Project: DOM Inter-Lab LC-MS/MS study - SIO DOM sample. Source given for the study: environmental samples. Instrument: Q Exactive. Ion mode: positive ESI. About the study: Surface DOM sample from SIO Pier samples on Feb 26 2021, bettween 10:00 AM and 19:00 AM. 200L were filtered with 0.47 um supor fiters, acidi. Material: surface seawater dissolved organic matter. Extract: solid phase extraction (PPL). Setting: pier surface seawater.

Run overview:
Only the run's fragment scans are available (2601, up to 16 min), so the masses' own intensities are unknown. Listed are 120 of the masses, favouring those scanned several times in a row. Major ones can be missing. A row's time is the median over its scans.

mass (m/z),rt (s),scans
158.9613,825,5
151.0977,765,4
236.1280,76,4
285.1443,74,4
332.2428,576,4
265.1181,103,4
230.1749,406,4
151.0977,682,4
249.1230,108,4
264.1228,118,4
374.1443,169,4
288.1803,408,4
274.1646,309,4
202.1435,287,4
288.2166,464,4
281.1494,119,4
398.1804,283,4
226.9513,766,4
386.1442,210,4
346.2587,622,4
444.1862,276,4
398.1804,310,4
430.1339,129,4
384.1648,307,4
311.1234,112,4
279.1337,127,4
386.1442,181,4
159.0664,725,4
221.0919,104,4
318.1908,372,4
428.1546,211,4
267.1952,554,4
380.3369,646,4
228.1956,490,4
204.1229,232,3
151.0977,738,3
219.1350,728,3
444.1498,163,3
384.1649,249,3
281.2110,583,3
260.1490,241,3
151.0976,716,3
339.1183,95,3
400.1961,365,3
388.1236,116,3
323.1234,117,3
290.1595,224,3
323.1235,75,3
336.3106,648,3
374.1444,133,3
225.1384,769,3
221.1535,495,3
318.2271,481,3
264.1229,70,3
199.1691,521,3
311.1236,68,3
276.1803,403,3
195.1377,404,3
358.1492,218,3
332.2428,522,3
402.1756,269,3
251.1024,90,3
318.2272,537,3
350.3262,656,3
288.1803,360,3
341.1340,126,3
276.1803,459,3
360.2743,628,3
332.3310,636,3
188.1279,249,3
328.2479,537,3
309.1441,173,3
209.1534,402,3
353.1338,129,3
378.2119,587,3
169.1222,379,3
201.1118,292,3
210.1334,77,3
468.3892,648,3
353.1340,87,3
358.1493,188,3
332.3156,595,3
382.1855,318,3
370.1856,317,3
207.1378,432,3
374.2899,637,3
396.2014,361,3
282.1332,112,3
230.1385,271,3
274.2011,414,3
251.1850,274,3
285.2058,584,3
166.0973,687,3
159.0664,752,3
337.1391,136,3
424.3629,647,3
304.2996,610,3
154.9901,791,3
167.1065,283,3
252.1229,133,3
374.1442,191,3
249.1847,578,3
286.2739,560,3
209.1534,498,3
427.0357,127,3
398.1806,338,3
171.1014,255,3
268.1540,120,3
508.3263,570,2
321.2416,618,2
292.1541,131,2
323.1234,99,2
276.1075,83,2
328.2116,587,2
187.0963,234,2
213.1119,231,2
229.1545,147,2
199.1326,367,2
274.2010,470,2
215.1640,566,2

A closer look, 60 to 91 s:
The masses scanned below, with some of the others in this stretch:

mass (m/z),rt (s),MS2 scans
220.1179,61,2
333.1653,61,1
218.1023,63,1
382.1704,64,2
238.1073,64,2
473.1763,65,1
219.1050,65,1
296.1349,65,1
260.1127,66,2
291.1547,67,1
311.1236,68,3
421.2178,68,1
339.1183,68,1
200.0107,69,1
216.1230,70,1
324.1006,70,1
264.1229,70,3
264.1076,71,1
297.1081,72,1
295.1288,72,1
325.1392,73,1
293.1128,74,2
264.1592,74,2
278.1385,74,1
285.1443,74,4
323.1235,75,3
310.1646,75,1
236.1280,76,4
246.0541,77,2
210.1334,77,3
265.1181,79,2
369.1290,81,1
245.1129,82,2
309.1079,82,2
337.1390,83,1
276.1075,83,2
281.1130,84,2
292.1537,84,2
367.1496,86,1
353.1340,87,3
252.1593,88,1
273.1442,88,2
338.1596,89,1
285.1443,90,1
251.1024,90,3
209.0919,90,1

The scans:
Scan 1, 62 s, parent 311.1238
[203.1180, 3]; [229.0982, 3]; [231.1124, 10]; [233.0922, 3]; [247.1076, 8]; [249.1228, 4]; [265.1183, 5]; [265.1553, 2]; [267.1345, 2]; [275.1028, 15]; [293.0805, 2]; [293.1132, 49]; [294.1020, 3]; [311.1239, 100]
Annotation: Ion C14H19N2O6+, likely [M+H]+ of C14H18N2O6; structure open.
Peaks:
  203.1180 = C12H15N2O+
  231.1124 = C13H15N2O2+
  233.0922 = C12H13N2O3+
  247.1076 = C13H15N2O3+
  249.1228 = C13H17N2O3+
  265.1183 = C13H17N2O4+
  267.1345 = C13H19N2O4+
  275.1028 = C14H15N2O4+
  293.1132 = C14H17N2O5+
  311.1239 = C14H19N2O6+ (precursor)
Structure candidates for C14H18N2O6 [M+H]+, most likely first:
  O=C(O)CCCNC1=CC(=O)C(NCCCC(=O)O)=CC1=O 14%
  O=C(O)CCCCNC=CC1=CC(C(=O)O)=NC(C(=O)O)C1 (in silico) 6%
  other 80%

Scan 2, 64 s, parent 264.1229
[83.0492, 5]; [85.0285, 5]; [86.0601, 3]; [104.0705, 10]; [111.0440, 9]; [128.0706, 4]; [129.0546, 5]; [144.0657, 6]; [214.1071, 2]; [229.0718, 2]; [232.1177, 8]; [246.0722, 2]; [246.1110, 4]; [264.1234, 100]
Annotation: The ion is C14H18NO4+.
Peaks:
  83.0492 = C5H7O+
  85.0285 = C4H5O2+
  86.0601 = C4H8NO+
  104.0705 = C4H10NO2+
  111.0440 = C6H7O2+
  128.0706 = C6H10NO2+
  129.0546 = C6H9O3+
  144.0657 = C6H10NO3+
  214.1071 = C10H16NO4+
  264.1234 = C14H18NO4+ (precursor)

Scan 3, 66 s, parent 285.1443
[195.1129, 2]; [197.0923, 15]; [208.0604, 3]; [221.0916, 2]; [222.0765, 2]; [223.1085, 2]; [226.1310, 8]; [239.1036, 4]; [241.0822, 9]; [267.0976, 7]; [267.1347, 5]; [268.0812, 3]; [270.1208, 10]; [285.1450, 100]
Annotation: Ion C13H21N2O5+, likely [M+H]+ of C13H20N2O5; structure open.
Peaks:
  195.1129 = C10H15N2O2+
  197.0923 = C9H13N2O3+
  208.0604 = C10H10NO4+
  221.0916 = C11H13N2O3+
  222.0765 = C11H12NO4+
  223.1085 = C11H15N2O3+
  226.1310 = C11H18N2O3+•
  239.1036 = C11H15N2O4+
  241.0822 = C10H13N2O5+
  267.1347 = C13H19N2O4+
  270.1208 = C12H18N2O5+•
  285.1450 = C13H21N2O5+ (precursor)
Structure candidates for C13H20N2O5 [M+H]+, most likely first:
  Palythene, CC=CNC1=C(OC)C(=NCC(=O)O)CC(O)(CO)C1 15%
  other 85%

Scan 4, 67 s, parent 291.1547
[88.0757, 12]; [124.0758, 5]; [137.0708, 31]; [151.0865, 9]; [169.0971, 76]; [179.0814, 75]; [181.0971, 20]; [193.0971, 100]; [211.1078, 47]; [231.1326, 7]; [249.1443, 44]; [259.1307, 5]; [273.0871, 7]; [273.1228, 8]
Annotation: Ion C12H23N2O6+, likely [M+H]+ of C12H22N2O6; structure open.
Peaks:
  88.0757 = C4H10NO+
  124.0758 = C7H10NO+
  137.0708 = C7H9N2O+
  151.0865 = C8H11N2O+
  169.0971 = C8H13N2O2+
  179.0814 = C9H11N2O2+
  181.0971 = C9H13N2O2+
  193.0971 = C10H13N2O2+
  211.1078 = C10H15N2O3+
  249.1443 = C10H21N2O5+

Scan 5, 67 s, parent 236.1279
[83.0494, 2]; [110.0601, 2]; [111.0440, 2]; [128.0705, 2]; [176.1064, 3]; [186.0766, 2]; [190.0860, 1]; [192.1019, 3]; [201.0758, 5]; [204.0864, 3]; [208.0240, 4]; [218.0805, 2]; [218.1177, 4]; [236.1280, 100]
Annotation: Losses from the precursor: H2O to 218.1177, C2H6O to 190.0860, C2H4O2 to 176.1064. By mass alone: 128.0705 C6H10NO2+, 111.0440 C6H7O2+, 110.0601 C6H8NO+, 83.0494 C5H7O+.

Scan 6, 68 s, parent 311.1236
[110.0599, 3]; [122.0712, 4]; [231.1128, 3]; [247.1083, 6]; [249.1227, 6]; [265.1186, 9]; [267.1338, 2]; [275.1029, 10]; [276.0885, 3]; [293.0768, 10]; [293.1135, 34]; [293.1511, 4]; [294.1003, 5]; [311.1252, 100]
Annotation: Ion C14H19N2O6+, likely [M+H]+ of C14H18N2O6; structure open.
Peaks:
  110.0599 = C6H8NO+
  231.1128 = C13H15N2O2+
  247.1083 = C13H15N2O3+
  249.1227 = C13H17N2O3+
  265.1186 = C13H17N2O4+
  267.1338 = C13H19N2O4+
  275.1029 = C14H15N2O4+
  293.1135 = C14H17N2O5+
  311.1252 = C14H19N2O6+ (precursor)

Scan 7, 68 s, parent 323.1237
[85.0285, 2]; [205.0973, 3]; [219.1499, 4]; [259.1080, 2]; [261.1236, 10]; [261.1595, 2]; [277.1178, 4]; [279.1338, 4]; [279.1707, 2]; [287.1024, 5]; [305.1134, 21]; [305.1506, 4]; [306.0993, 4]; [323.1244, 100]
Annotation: The ion is C15H19N2O6+.
Peaks:
  85.0285 = C4H5O2+
  205.0973 = C11H13N2O2+
  259.1080 = C14H15N2O3+
  261.1236 = C14H17N2O3+
  277.1178 = C14H17N2O4+
  279.1338 = C14H19N2O4+
  287.1024 = C15H15N2O4+
  305.1134 = C15H17N2O5+
  323.1244 = C15H19N2O6+ (precursor)

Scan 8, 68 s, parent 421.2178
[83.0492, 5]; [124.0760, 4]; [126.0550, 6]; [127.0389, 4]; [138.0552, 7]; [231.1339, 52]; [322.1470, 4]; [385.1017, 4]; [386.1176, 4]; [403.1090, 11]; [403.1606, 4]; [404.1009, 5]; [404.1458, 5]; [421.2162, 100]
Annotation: By mass alone: 138.0552 C7H8NO2+, 127.0389 C6H7O3+, 126.0550 C6H8NO2+, 124.0760 C7H10NO+, 83.0492 C5H7O+. Candidate ion formulas, none certain: C18H33N2O9+ 0.15.

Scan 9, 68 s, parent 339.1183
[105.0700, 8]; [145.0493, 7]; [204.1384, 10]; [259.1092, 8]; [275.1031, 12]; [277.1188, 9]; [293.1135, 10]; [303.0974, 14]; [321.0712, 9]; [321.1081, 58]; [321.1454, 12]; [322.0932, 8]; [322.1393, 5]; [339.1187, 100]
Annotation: Ion C15H19N2O7+, likely [M+H]+ of C15H18N2O7; structure open.
Peaks:
  105.0700 = C8H9+
  145.0493 = C6H9O4+
  204.1384 = C13H18NO+
  275.1031 = C14H15N2O4+
  277.1188 = C14H17N2O4+
  293.1135 = C14H17N2O5+
  303.0974 = C15H15N2O5+
  321.1081 = C15H17N2O6+
  339.1187 = C15H19N2O7+ (precursor)

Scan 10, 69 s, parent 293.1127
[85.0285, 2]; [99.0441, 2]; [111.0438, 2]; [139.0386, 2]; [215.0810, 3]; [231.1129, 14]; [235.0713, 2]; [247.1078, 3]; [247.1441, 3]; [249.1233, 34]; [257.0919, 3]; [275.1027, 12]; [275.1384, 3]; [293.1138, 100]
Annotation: The ion is C14H17N2O5+.
Peaks:
  85.0285 = C4H5O2+
  99.0441 = C5H7O2+
  111.0438 = C6H7O2+
  139.0386 = C7H7O3+
  215.0810 = C12H11N2O2+
  231.1129 = C13H15N2O2+
  235.0713 = C11H11N2O4+
  247.1078 = C13H15N2O3+
  249.1233 = C13H17N2O3+
  257.0919 = C14H13N2O3+
  275.1027 = C14H15N2O4+
  293.1138 = C14H17N2O5+ (precursor)

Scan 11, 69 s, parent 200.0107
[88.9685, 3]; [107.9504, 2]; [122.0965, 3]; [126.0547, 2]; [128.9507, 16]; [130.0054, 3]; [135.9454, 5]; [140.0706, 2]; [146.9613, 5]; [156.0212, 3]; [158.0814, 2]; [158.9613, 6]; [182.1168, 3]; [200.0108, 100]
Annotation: Losses from the precursor: CO2 to 156.0212.

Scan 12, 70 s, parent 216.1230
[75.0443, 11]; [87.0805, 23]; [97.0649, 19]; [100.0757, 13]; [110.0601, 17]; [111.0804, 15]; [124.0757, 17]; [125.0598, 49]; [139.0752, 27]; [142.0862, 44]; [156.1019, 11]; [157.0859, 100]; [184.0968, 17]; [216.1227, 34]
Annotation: The ion is C10H18NO4+.
Peaks:
  75.0443 = C3H7O2+
  87.0805 = C5H11O+
  97.0649 = C6H9O+
  100.0757 = C5H10NO+
  110.0601 = C6H8NO+
  111.0804 = C7H11O+
  124.0757 = C7H10NO+
  125.0598 = C7H9O2+
  139.0752 = C8H11O2+
  142.0862 = C7H12NO2+
  156.1019 = C8H14NO2+
  157.0859 = C8H13O3+
  184.0968 = C9H14NO3+
  216.1227 = C10H18NO4+ (precursor)

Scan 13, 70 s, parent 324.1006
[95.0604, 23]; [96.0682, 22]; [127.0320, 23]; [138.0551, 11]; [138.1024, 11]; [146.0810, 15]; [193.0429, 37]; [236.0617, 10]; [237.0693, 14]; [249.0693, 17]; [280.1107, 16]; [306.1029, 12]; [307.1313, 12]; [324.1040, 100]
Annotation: Losses from the precursor: CO2 to 280.1107, C2H5NO2 to 249.0693. By mass alone: 146.0810 C6H12NO3+, 138.1024 C7H12N3+, 138.0551 C7H8NO2+, 95.0604 C5H7N2+. Candidate ion formulas, none certain: C14H18N3O4S+ 0.39.

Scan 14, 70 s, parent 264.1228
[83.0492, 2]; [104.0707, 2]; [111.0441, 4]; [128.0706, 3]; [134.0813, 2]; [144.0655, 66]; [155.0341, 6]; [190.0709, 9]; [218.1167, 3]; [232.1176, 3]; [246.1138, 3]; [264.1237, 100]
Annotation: The ion is C14H18NO4+.
Peaks:
  111.0441 = C6H7O2+
  128.0706 = C6H10NO2+
  144.0655 = C6H10NO3+
  155.0341 = C7H7O4+
  264.1237 = C14H18NO4+ (precursor)

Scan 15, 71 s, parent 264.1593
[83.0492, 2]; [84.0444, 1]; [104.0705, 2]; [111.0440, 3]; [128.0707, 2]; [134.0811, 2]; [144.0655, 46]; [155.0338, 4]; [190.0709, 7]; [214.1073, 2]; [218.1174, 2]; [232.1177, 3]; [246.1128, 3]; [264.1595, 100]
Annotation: The ion is C15H22NO3+.
Peaks:
  111.0440 = C6H7O2+
  128.0707 = C6H10NO2+
  144.0655 = C6H10NO3+
  264.1595 = C15H22NO3+ (precursor)

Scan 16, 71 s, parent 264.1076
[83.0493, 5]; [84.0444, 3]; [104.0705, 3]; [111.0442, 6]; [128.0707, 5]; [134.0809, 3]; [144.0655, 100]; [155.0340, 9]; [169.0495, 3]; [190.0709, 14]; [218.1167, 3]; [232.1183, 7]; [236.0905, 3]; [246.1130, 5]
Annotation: Ion C10H18NO7+, likely [M+H]+ of C10H17NO7; structure open.
Peaks:
  83.0493 = C5H7O+
  111.0442 = C6H7O2+
  128.0707 = C6H10NO2+
  144.0655 = C6H10NO3+
  155.0340 = C7H7O4+
  190.0709 = C7H12NO5+
Structure candidates for C10H17NO7 [M+H]+, most likely first:
  CC(O)C(NC(CCCC(=O)O)C(=O)O)C(=O)O 9%
  2-acetamido-5-(2,3-dihydroxypropoxy)-5-oxopentanoic acid, CC(=O)NC(CCC(=O)OCC(O)CO)C(=O)O 8%
  other 83%

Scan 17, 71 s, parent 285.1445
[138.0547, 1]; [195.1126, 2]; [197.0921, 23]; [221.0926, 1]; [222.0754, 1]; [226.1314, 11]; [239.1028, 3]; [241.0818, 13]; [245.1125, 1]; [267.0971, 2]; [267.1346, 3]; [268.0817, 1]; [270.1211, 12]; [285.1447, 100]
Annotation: [M+H]+ of C13H20N2O5: Palythene, CC=CNC1=C(OC)C(=NCC(=O)O)CC(O)(CO)C1. Likely class: Carboxylic acids and derivatives.
Peaks:
  138.0547 = C7H8NO2+
  195.1126 = C10H15N2O2+
  197.0921 = C9H13N2O3+
  221.0926 = C11H13N2O3+
  222.0754 = C11H12NO4+
  226.1314 = C11H18N2O3+•
  239.1028 = C11H15N2O4+
  241.0818 = C10H13N2O5+
  245.1125 = C10H17N2O5+
  267.1346 = C13H19N2O4+
  270.1211 = C12H18N2O5+•
  285.1447 = C13H21N2O5+ (precursor)
Structure candidates for C13H20N2O5 [M+H]+, most likely first:
  Palythene, CC=CNC1=C(OC)C(=NCC(=O)O)CC(O)(CO)C1 95%
  other 5%

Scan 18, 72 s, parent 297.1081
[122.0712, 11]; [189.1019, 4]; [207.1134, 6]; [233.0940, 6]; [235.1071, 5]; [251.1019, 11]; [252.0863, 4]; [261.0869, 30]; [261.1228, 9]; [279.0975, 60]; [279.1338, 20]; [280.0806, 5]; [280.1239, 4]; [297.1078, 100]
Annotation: The ion is C13H17N2O6+.
Peaks:
  189.1019 = C11H13N2O+
  207.1134 = C11H15N2O2+
  235.1071 = C12H15N2O3+
  251.1019 = C12H15N2O4+
  252.0863 = C12H14NO5+
  261.0869 = C13H13N2O4+
  279.0975 = C13H15N2O5+
  280.0806 = C13H14NO6+
  297.1078 = C13H17N2O6+ (precursor)

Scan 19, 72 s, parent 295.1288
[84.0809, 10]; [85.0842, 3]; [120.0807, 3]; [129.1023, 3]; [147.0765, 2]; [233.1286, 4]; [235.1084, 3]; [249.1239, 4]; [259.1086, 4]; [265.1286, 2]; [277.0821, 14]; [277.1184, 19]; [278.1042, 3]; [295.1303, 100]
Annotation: The ion is C14H19N2O5+.
Peaks:
  84.0809 = C5H10N+
  120.0807 = C8H10N+
  129.1023 = C6H13N2O+
  147.0765 = C5H11N2O3+
  233.1286 = C13H17N2O2+
  235.1084 = C12H15N2O3+
  249.1239 = C13H17N2O3+
  259.1086 = C14H15N2O3+
  277.1184 = C14H17N2O4+
  295.1303 = C14H19N2O5+ (precursor)

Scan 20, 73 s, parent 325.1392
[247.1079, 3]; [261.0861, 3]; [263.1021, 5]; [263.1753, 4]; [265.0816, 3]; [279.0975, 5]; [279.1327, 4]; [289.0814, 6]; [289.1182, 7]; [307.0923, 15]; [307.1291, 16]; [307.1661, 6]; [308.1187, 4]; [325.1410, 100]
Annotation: Ion C15H21N2O6+, likely [M+H]+ of C15H20N2O6; structure open.
Peaks:
  247.1079 = C13H15N2O3+
  261.0861 = C13H13N2O4+
  263.1021 = C13H15N2O4+
  265.0816 = C12H13N2O5+
  279.0975 = C13H15N2O5+
  289.1182 = C15H17N2O4+
  307.1291 = C15H19N2O5+
  325.1410 = C15H21N2O6+ (precursor)

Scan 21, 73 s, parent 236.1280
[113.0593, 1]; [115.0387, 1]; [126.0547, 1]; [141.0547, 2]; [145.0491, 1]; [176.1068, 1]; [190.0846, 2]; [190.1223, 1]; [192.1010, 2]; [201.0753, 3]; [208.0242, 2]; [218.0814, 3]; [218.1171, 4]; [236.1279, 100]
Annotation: Losses from the precursor: H2O to 218.1171, CH2O2 to 190.1223, C2H4O2 to 176.1068. By mass alone: 141.0547 C7H9O3+, 126.0547 C6H8NO2+, 115.0387 C5H7O3+, 113.0593 C6H9O2+.

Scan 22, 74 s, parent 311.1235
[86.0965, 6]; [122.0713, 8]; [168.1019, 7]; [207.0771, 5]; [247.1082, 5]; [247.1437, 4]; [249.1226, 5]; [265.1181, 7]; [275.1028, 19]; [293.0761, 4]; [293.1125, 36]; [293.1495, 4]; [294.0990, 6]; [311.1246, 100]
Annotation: Ion C14H19N2O6+, likely [M+H]+ of C14H18N2O6; structure open.
Peaks:
  86.0965 = C5H12N+
  168.1019 = C9H14NO2+
  207.0771 = C10H11N2O3+
  247.1082 = C13H15N2O3+
  249.1226 = C13H17N2O3+
  265.1181 = C13H17N2O4+
  275.1028 = C14H15N2O4+
  293.1125 = C14H17N2O5+
  311.1246 = C14H19N2O6+ (precursor)

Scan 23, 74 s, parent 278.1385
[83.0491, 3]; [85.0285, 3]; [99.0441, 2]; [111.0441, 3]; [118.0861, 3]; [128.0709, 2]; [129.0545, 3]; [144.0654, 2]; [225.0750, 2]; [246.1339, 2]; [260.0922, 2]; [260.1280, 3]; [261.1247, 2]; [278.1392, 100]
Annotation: The ion is C15H20NO4+.
Peaks:
  83.0491 = C5H7O+
  85.0285 = C4H5O2+
  99.0441 = C5H7O2+
  111.0441 = C6H7O2+
  118.0861 = C5H12NO2+
  128.0709 = C6H10NO2+
  129.0545 = C6H9O3+
  144.0654 = C6H10NO3+
  260.1280 = C15H18NO3+
  278.1392 = C15H20NO4+ (precursor)

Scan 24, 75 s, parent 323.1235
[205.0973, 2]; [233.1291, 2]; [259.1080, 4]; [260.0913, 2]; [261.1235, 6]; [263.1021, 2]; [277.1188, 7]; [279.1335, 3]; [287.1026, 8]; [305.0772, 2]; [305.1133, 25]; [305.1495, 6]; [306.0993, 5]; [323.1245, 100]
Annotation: The ion is C15H19N2O6+.
Peaks:
  205.0973 = C11H13N2O2+
  233.1291 = C13H17N2O2+
  259.1080 = C14H15N2O3+
  260.0913 = C14H14NO4+
  261.1235 = C14H17N2O3+
  263.1021 = C13H15N2O4+
  277.1188 = C14H17N2O4+
  279.1335 = C14H19N2O4+
  287.1026 = C15H15N2O4+
  305.1133 = C15H17N2O5+
  323.1245 = C15H19N2O6+ (precursor)

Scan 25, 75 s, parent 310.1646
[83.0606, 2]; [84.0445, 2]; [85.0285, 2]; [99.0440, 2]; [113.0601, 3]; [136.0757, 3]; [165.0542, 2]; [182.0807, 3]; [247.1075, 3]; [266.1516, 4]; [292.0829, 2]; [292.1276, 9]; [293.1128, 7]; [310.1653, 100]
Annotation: By mass alone: 136.0757 C8H10NO+, 113.0601 C6H9O2+, 99.0440 C5H7O2+, 85.0285 C4H5O2+, 84.0445 C4H6NO+, 83.0606 C4H7N2+.

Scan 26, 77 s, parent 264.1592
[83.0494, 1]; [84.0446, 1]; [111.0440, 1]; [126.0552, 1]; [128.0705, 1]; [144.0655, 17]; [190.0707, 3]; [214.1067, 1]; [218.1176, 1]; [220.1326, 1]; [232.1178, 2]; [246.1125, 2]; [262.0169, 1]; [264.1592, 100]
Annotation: Ion formula probably C15H22NO3+.
Peaks:
  83.0494 = C5H7O+
  84.0446 = C4H6NO+
  111.0440 = C6H7O2+
  126.0552 = C6H8NO2+
  128.0705 = C6H10NO2+
  144.0655 = C6H10NO3+
  218.1176 = C13H16NO2+
  220.1326 = C13H18NO2+
  264.1592 = C15H22NO3+ (precursor)

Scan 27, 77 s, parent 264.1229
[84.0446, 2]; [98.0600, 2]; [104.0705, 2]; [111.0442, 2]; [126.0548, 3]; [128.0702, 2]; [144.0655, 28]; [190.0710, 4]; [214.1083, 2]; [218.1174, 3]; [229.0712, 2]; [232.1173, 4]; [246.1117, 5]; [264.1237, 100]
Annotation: The ion is C14H18NO4+.
Peaks:
  84.0446 = C4H6NO+
  98.0600 = C5H8NO+
  104.0705 = C4H10NO2+
  111.0442 = C6H7O2+
  126.0548 = C6H8NO2+
  128.0702 = C6H10NO2+
  144.0655 = C6H10NO3+
  214.1083 = C10H16NO4+
  218.1174 = C13H16NO2+
  246.1117 = C14H16NO3+
  264.1237 = C14H18NO4+ (precursor)

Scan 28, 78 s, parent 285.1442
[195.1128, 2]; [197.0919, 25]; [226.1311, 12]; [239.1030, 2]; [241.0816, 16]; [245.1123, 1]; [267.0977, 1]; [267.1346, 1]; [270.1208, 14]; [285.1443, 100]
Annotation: [M+H]+, C13H20N2O5, CC=CNC1=C(OC)C(=NCC(=O)O)CC(O)(CO)C1, Palythene [level 2] Alternative with the same formula: CCC=NC1=C(OC)C(=NCC(=O)O)CC(O)(CO)C1.
Peaks:
  195.1128 = C10H15N2O2+
  197.0919 = C9H13N2O3+
  226.1311 = C11H18N2O3+•
  239.1030 = C11H15N2O4+
  241.0816 = C10H13N2O5+
  267.1346 = C13H19N2O4+
  270.1208 = C12H18N2O5+•
  285.1443 = C13H21N2O5+ (precursor)

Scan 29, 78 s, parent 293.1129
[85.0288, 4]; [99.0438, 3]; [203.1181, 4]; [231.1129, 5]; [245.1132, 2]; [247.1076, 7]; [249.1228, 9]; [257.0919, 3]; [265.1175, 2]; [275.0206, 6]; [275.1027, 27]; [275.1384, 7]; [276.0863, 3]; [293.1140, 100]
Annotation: The ion is C14H17N2O5+.
Peaks:
  85.0288 = C4H5O2+
  99.0438 = C5H7O2+
  203.1181 = C12H15N2O+
  231.1129 = C13H15N2O2+
  247.1076 = C13H15N2O3+
  249.1228 = C13H17N2O3+
  257.0919 = C14H13N2O3+
  265.1175 = C13H17N2O4+
  275.1027 = C14H15N2O4+
  276.0863 = C14H14NO5+
  293.1140 = C14H17N2O5+ (precursor)

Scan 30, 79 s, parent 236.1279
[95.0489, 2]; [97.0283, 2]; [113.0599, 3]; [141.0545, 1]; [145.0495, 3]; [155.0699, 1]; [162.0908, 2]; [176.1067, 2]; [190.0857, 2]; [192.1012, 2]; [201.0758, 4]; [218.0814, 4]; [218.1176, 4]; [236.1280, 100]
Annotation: Ion formula probably C13H18NO3+.
Peaks:
  95.0489 = C6H7O+
  97.0283 = C5H5O2+
  113.0599 = C6H9O2+
  141.0545 = C7H9O3+
  155.0699 = C8H11O3+
  162.0908 = C10H12NO+
  176.1067 = C11H14NO+
  190.0857 = C11H12NO2+
  192.1012 = C11H14NO2+
  218.1176 = C13H16NO2+
  236.1280 = C13H18NO3+ (precursor)
Structure candidates for C13H17NO3 [M+H]+, most likely first:
  Virosine B, O=C1C=C2CC3C(O)CC2(O1)C1CCCCN31 10%
  other 90%

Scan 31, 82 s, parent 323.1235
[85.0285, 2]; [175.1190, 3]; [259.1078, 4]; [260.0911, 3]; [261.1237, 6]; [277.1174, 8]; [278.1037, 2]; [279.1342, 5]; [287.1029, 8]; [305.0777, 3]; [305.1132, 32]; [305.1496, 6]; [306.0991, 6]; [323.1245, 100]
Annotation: The ion is C15H19N2O6+.
Peaks:
  85.0285 = C4H5O2+
  259.1078 = C14H15N2O3+
  260.0911 = C14H14NO4+
  261.1237 = C14H17N2O3+
  277.1174 = C14H17N2O4+
  279.1342 = C14H19N2O4+
  287.1029 = C15H15N2O4+
  305.1132 = C15H17N2O5+
  323.1245 = C15H19N2O6+ (precursor)

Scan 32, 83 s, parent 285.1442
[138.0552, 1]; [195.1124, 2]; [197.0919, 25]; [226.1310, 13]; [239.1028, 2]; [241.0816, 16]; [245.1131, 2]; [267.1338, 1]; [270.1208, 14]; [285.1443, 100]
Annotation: Palythene, C13H20N2O5, [M+H]+, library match (level 2). SMILES C1(=NCC(=O)O)CC(O)(CO)CC(NC=CC)=C1OC Could also be CCC=NC1=C(OC)C(=NCC(=O)O)CC(O)(CO)C1.
Peaks:
  138.0552 = C7H8NO2+
  195.1124 = C10H15N2O2+
  197.0919 = C9H13N2O3+
  226.1310 = C11H18N2O3+•
  239.1028 = C11H15N2O4+
  241.0816 = C10H13N2O5+
  267.1338 = C13H19N2O4+
  270.1208 = C12H18N2O5+•
  285.1443 = C13H21N2O5+ (precursor)

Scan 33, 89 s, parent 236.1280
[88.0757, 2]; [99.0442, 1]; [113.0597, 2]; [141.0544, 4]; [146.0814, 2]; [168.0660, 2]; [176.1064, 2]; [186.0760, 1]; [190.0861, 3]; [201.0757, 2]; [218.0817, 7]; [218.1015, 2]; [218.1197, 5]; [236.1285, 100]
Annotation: The ion is C13H18NO3+.
Peaks:
  88.0757 = C4H10NO+
  99.0442 = C5H7O2+
  113.0597 = C6H9O2+
  141.0544 = C7H9O3+
  146.0814 = C6H12NO3+
  168.0660 = C8H10NO3+
  176.1064 = C11H14NO+
  190.0861 = C11H12NO2+
  236.1285 = C13H18NO3+ (precursor)

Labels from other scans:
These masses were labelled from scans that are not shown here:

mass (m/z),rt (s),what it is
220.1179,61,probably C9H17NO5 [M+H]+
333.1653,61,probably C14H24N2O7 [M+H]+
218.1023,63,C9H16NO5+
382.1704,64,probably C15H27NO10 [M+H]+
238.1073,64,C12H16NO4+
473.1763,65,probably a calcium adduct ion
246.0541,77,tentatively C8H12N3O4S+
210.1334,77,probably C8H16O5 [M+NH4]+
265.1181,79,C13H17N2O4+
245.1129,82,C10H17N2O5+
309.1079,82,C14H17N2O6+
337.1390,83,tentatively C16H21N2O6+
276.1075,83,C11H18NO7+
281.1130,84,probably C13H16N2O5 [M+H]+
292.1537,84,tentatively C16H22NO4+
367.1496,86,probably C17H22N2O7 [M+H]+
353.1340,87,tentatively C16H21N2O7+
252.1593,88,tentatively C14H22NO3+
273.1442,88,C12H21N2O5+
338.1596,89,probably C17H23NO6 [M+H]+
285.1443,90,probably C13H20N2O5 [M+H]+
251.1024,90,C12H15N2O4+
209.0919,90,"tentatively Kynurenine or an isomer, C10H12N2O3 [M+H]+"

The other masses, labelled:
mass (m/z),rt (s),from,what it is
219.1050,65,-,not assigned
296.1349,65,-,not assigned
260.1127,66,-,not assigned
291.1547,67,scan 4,probably C12H22N2O6 [M+H]+
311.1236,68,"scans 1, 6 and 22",probably C14H18N2O6 [M+H]+
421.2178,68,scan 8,not assigned
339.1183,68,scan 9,probably C15H18N2O7 [M+H]+
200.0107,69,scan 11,not assigned
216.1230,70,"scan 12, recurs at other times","C10H18NO4+ (perhaps background, or a peak's tail)"
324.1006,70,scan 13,not assigned
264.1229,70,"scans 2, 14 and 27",C14H18NO4+
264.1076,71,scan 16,probably C10H17NO7 [M+H]+
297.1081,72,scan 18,C13H17N2O6+
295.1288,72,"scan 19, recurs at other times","C14H19N2O5+ (perhaps background, or a peak's tail)"
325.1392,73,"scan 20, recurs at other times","probably C15H20N2O6 [M+H]+ (perhaps background, or a peak's tail)"
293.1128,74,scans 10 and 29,C14H17N2O5+
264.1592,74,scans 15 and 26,C15H22NO3+
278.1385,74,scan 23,C15H20NO4+
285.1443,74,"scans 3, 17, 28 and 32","Palythene, C13H20N2O5 [M+H]+"
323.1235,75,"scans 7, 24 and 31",C15H19N2O6+
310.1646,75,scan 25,not assigned
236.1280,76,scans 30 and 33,tentatively C13H18NO3+
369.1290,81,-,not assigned